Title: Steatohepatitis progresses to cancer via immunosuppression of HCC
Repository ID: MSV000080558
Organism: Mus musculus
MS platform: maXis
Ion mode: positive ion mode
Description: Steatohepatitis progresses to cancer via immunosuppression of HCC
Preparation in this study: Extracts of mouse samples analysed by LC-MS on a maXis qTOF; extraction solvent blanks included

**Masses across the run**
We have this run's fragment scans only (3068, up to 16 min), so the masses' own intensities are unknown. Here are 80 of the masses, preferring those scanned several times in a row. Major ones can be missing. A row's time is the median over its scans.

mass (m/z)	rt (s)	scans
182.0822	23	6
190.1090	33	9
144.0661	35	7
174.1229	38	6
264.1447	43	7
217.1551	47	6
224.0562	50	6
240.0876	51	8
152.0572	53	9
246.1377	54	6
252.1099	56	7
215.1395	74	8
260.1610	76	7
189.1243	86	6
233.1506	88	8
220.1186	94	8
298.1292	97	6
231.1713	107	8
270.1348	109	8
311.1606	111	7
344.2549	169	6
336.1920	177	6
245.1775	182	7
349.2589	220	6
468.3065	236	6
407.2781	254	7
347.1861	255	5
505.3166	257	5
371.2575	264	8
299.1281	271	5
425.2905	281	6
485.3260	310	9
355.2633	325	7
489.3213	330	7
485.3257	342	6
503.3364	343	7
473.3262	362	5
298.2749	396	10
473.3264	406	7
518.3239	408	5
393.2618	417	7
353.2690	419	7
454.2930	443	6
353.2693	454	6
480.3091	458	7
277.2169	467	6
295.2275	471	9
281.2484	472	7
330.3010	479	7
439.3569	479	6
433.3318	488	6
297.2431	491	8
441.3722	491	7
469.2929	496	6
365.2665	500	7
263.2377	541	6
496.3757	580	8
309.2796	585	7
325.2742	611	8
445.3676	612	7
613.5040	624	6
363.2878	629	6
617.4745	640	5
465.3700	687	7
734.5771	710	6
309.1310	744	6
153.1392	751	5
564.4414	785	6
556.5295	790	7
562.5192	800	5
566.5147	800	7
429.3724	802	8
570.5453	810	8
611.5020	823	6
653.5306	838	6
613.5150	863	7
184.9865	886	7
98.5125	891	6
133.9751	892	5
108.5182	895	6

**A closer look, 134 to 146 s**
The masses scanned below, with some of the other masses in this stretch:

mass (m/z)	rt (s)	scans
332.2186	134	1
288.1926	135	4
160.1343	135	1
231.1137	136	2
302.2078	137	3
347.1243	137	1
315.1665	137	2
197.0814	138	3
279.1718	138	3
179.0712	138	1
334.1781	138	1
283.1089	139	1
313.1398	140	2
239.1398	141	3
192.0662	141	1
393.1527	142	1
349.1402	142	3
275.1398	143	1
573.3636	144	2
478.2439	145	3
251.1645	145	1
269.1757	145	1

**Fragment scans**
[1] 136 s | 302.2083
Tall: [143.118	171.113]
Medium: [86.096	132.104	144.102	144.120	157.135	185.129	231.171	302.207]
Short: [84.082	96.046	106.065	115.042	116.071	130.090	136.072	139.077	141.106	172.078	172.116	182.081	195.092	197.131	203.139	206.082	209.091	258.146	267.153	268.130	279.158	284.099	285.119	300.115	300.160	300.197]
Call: Ion C14H28N3O4+, likely [M+H]+ of C14H27N3O4; structure open. This scan alone may not settle the call. (p = 0.88).
Peak assignments: m/z 302.207 precursor | m/z 231.171 C11H23N2O3+ (loss of C3H5NO) | m/z 203.139 C9H19N2O3+ (loss of C5H9NO) | m/z 185.129 C9H17N2O2+ | m/z 171.113 C8H15N2O2+ | m/z 157.135 C8H17N2O+ | m/z 144.102 C7H14NO2+ | m/z 143.118 C7H15N2O+ | m/z 116.071 C5H10NO2+ | m/z 106.065 C7H8N+ | m/z 86.096 C5H12N+

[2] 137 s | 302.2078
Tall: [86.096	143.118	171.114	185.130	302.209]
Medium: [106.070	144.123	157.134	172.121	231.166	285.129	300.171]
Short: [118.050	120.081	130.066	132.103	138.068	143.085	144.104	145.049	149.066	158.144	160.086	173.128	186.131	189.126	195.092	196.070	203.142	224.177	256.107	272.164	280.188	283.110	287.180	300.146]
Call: Ion C14H28N3O4+, likely [M+H]+ of C14H27N3O4; structure open. This scan alone may not settle the call. (p = 0.89).
Peak assignments: m/z 302.209 precursor | m/z 224.177 C12H22N3O+ (loss of C2H6O3) | m/z 185.130 C9H17N2O2+ | m/z 173.128 C8H17N2O2+ | m/z 171.114 C8H15N2O2+ | m/z 160.086 C9H10N3+ | m/z 157.134 C8H17N2O+ | m/z 145.049 C6H9O4+ | m/z 143.118 C7H15N2O+ | m/z 143.085 C11H11+ | m/z 132.103 C6H14NO2+ | m/z 130.066 C9H8N+ | m/z 120.081 C8H10N+ | m/z 118.050 C4H8NO3+ | m/z 86.096 C5H12N+

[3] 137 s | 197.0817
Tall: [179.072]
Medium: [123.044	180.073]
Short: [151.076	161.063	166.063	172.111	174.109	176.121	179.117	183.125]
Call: Ion C10H13O4+, likely [M+H]+ of C10H12O4; structure open. This scan alone may not settle the call. (p = 0.85).
Peak assignments: m/z 179.072 C10H11O3+ (loss of H2O) | m/z 123.044 C7H7O2+ (loss of C3H6O2)

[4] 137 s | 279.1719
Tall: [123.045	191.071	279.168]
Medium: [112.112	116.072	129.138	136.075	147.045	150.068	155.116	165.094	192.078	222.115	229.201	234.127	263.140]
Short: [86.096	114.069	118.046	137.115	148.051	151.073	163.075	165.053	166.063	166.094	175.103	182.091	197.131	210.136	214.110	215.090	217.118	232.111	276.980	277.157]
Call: Tentative composition C15H23N2O3+. This scan alone may not settle the call. (p = 0.85).
Candidates for C15H22N2O3 [M+H]+, with the chance of each: H-Ile-Phe, CCC(C)C(N)C(=O)NC(Cc1ccccc1)C(=O)O, p=0.11 | H-Leu-Phe-OH, CC(C)CC(N)C(=O)NC(Cc1ccccc1)C(=O)O, p=0.03 | tolycaine, CCN(CC)CC(=O)Nc1c(C)cccc1C(=O)OC, p=0.03 | something else, p=0.83
Peak assignments: m/z 279.168 precursor | m/z 263.140 C14H19N2O3+ (loss of CH4) | m/z 197.131 C10H17N2O2+ (loss of C5H6O) | m/z 191.071 C11H11O3+ (loss of C4H12N2) | m/z 163.075 C10H11O2+ | m/z 147.045 C9H7O2+ | m/z 136.075 C8H10NO+ | m/z 129.138 C7H17N2+ | m/z 123.045 C7H7O2+ | m/z 116.072 C5H10NO2+ | m/z 112.112 C7H14N+ | m/z 86.096 C5H12N+

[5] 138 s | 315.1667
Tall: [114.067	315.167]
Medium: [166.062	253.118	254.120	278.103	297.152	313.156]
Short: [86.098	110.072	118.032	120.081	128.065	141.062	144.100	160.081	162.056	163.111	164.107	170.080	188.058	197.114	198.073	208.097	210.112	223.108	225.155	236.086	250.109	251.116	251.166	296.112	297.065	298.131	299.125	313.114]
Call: Candidate ion formulas, none certain: C13H23N4O5+, score 0.49. Fragments with one fitting formula: 86.098 C5H12N+.

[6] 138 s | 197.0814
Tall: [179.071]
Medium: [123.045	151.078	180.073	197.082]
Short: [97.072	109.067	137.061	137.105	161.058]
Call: Ion C10H13O4+, likely [M+H]+ of C10H12O4; structure open. This scan alone may not settle the call. (p = 0.85).
Peak assignments: m/z 179.071 C10H11O3+ (loss of H2O) | m/z 123.045 C7H7O2+ (loss of C3H6O2)

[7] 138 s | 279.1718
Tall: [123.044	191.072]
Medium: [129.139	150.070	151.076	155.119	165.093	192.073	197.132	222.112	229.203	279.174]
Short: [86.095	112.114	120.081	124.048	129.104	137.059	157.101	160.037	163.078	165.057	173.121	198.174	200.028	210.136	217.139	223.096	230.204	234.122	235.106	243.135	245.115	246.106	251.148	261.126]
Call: Ion C15H23N2O3+, likely [M+H]+ of C15H22N2O3; structure open. This scan alone may not settle the call. (p = 0.71).
Candidates for C15H22N2O3 [M+H]+, with the chance of each: H-Ile-Phe, CCC(C)C(N)C(=O)NC(Cc1ccccc1)C(=O)O, p=0.11 | H-Leu-Phe-OH, CC(C)CC(N)C(=O)NC(Cc1ccccc1)C(=O)O, p=0.03 | tolycaine, CCN(CC)CC(=O)Nc1c(C)cccc1C(=O)OC, p=0.03 | something else, p=0.83
Peak assignments: m/z 279.174 precursor | m/z 222.112 C12H16NO3+ (loss of C3H7N) | m/z 191.072 C11H11O3+ (loss of C4H12N2) | m/z 165.093 C10H13O2+ | m/z 157.101 C12H13+ | m/z 155.119 C8H15N2O+ | m/z 151.076 C9H11O2+ | m/z 137.059 C8H9O2+ | m/z 129.139 C7H17N2+ | m/z 123.044 C7H7O2+ | m/z 120.081 C8H10N+

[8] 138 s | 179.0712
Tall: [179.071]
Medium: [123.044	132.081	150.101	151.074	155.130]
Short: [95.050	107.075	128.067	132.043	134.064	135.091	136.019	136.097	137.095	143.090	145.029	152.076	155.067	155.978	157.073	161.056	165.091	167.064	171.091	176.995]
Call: Tentative composition C10H11O3+.

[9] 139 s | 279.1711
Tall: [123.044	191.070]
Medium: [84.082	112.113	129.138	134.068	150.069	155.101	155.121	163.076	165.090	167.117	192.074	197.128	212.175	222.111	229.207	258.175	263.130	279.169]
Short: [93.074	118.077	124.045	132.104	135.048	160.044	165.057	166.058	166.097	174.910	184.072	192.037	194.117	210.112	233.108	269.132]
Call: Tentative composition C15H23N2O3+. (p = 0.58).
Peak assignments: m/z 279.169 precursor | m/z 210.112 C11H16NO3+ (loss of C4H7N) | m/z 197.128 C10H17N2O2+ (loss of C5H6O) | m/z 194.117 C11H16NO2+ (loss of C4H7NO) | m/z 191.070 C11H11O3+ (loss of C4H12N2) | m/z 163.076 C10H11O2+ | m/z 129.138 C7H17N2+ | m/z 123.044 C7H7O2+ | m/z 112.113 C7H14N+ | m/z 84.082 C5H10N+

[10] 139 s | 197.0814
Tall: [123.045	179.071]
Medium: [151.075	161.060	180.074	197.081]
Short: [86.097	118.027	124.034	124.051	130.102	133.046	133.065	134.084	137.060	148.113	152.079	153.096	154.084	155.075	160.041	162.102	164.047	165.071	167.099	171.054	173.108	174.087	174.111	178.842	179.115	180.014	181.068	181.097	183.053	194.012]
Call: Ion C10H13O4+, likely [M+H]+ of C10H12O4; structure open. (p = 0.92).
Peak assignments: m/z 197.081 precursor | m/z 179.071 C10H11O3+ (loss of H2O) | m/z 161.060 C10H9O2+ (loss of 2 H2O) | m/z 151.075 C9H11O2+ (loss of CH2O2) | m/z 133.065 C9H9O+ (loss of CH2O2 + H2O) | m/z 123.045 C7H7O2+ (loss of C3H6O2)

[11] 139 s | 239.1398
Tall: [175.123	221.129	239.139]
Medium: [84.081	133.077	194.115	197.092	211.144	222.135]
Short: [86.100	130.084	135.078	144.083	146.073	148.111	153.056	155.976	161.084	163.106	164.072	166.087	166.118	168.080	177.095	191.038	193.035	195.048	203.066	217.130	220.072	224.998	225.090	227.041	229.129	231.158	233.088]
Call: Ion formula C12H19N2O3+; adduct and structure open. This scan alone may not settle the call. (p = 0.94).
Peak assignments: m/z 239.139 precursor | m/z 221.129 C12H17N2O2+ (loss of H2O) | m/z 211.144 C11H19N2O2+ (loss of CO) | m/z 197.092 C9H13N2O3+ (loss of C3H6) | m/z 175.123 C11H15N2+ (loss of CH2O2 + H2O) | m/z 168.080 C12H10N+ | m/z 166.087 C9H12NO2+ (loss of C3H7NO) | m/z 164.072 C9H10NO2+ (loss of C3H9NO) | m/z 148.111 C10H14N+ (loss of C2H5NO3) | m/z 133.077 C8H9N2+ | m/z 84.081 C5H10N+

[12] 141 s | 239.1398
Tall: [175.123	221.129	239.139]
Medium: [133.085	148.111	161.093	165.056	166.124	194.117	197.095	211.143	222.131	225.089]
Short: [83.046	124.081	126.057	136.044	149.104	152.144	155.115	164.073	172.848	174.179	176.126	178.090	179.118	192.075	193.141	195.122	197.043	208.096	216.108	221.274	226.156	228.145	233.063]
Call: Tentative composition C12H19N2O3+. (p = 0.58).
Peak assignments: m/z 239.139 precursor | m/z 221.129 C12H17N2O2+ (loss of H2O) | m/z 211.143 C11H19N2O2+ (loss of CO) | m/z 208.096 C11H14NO3+ (loss of CH5N) | m/z 194.117 C11H16NO2+ (loss of CH3NO) | m/z 179.118 C10H15N2O+ (loss of C2H4O2) | m/z 175.123 C11H15N2+ (loss of CH2O2 + H2O) | m/z 166.124 C10H16NO+ (loss of C2H3NO2) | m/z 165.056 C9H9O3+ (loss of C3H10N2) | m/z 161.093 C6H13N2O3+ (loss of C6H6) | m/z 152.144 C10H18N+ (loss of C2HNO3)

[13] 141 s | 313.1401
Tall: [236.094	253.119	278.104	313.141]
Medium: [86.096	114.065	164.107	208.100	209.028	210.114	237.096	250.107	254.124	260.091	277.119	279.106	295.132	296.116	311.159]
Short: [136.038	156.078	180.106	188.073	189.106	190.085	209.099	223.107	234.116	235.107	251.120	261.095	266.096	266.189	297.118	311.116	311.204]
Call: Tentative composition C14H21N2O6+. (p = 0.80).
Peak assignments: m/z 313.141 precursor | m/z 296.116 C14H18NO6+ (loss of NH3) | m/z 278.104 C14H16NO5+ (loss of H2O + NH3) | m/z 277.119 C14H17N2O4+ (loss of 2 H2O) | m/z 260.091 C14H14NO4+ (loss of 2 H2O + NH3) | m/z 253.119 C12H17N2O4+ (loss of C2H4O2) | m/z 250.107 C13H16NO4+ (loss of CH5NO2) | m/z 236.094 C12H14NO4+ (loss of C2H7NO2) | m/z 235.107 C12H15N2O3+ (loss of C2H6O3) | m/z 223.107 C11H15N2O3+ (loss of C3H6O3) | m/z 210.114 C11H16NO3+ | m/z 164.107 C10H14NO+ | m/z 86.096 C5H12N+

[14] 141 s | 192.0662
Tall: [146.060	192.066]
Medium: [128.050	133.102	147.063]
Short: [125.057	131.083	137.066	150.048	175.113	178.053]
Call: Ion C10H10NO3+, likely [M+H]+ of C10H9NO3; structure open. (p = 0.96).
Candidates for C10H9NO3 [M+H]+, with the chance of each: 5-hydroxyindole-3-acetic acid, O=C(O)Cc1c[nH]c2ccc(O)cc12, p=0.42 | (2-oxo-2,3-dihydro-1H-indol-3-yl)acetic acid, O=C(O)CC1C(O)=Nc2ccccc21, p=0.12 | something else, p=0.46
Peak assignments: m/z 192.066 precursor | m/z 146.060 C9H8NO+ (loss of CH2O2) | m/z 128.050 C9H6N+ (loss of CH2O2 + H2O)

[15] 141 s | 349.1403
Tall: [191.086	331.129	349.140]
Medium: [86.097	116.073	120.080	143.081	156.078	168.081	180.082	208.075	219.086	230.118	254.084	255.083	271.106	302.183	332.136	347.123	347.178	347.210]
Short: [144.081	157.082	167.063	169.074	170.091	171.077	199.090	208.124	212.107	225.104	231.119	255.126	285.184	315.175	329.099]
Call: Tentative composition C17H21N2O6+. This scan alone may not settle the call. (p = 0.79).
Peak assignments: m/z 349.140 precursor | m/z 331.129 C17H19N2O5+ (loss of H2O) | m/z 254.084 C15H12NO3+ | m/z 230.118 C14H16NO2+ | m/z 225.104 C14H13N2O+ | m/z 219.086 C9H15O6+ | m/z 212.107 C14H14NO+ | m/z 208.075 C14H10NO+ | m/z 191.086 C15H11+ | m/z 180.082 C13H10N+ | m/z 171.077 C7H11N2O3+ | m/z 168.081 C12H10N+ | m/z 144.081 C10H10N+ | m/z 143.081 C6H11N2O2+ | m/z 120.080 C8H10N+ | m/z 86.097 C5H12N+

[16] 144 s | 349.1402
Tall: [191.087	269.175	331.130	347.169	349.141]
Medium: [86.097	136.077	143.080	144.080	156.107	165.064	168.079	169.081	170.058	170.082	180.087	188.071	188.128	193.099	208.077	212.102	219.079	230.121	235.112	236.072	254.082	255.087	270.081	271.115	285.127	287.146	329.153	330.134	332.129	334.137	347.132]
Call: Tentative composition C17H21N2O6+. This scan alone may not settle the call. (p = 0.79).
Peak assignments: m/z 349.141 precursor | m/z 331.130 C17H19N2O5+ (loss of H2O) | m/z 254.082 C15H12NO3+ | m/z 236.072 C15H10NO2+ | m/z 219.079 C11H11N2O3+ | m/z 208.077 C14H10NO+ | m/z 191.087 C15H11+ | m/z 188.071 C11H10NO2+ | m/z 180.087 C6H14NO5+ | m/z 170.082 C8H12NO3+ | m/z 144.080 C10H10N+ | m/z 136.077 C8H10NO+ | m/z 86.097 C5H12N+

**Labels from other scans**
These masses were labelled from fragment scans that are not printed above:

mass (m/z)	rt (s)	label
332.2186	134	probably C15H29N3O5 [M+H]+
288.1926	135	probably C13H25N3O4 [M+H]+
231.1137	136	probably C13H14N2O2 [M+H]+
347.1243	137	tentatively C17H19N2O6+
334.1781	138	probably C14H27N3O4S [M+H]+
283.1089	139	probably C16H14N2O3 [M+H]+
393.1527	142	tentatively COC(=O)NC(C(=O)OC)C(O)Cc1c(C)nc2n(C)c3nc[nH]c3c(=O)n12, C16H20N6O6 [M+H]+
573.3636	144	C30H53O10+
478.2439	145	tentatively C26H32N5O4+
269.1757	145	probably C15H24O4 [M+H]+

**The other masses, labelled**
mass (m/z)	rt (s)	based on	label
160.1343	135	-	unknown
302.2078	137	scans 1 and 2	probably C14H27N3O4 [M+H]+
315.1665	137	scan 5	unknown
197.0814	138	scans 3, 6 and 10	probably C10H12O4 [M+H]+
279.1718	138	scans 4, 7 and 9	probably C15H22N2O3 [M+H]+
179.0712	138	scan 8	tentatively C10H11O3+
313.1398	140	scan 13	tentatively C14H21N2O6+
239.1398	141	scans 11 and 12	probably C12H19N2O3+
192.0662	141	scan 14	probably C10H9NO3 [M+H]+
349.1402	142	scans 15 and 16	tentatively C17H21N2O6+
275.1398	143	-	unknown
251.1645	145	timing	probably [M+H-H2O]+ of the molecule that gives 269.1757 (C15H24O4)

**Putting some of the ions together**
- At 145 s, 2 masses probably come from one molecule, C15H24O4: 269.1757 [M+H]+ and 251.1645 [M+H-H2O]+.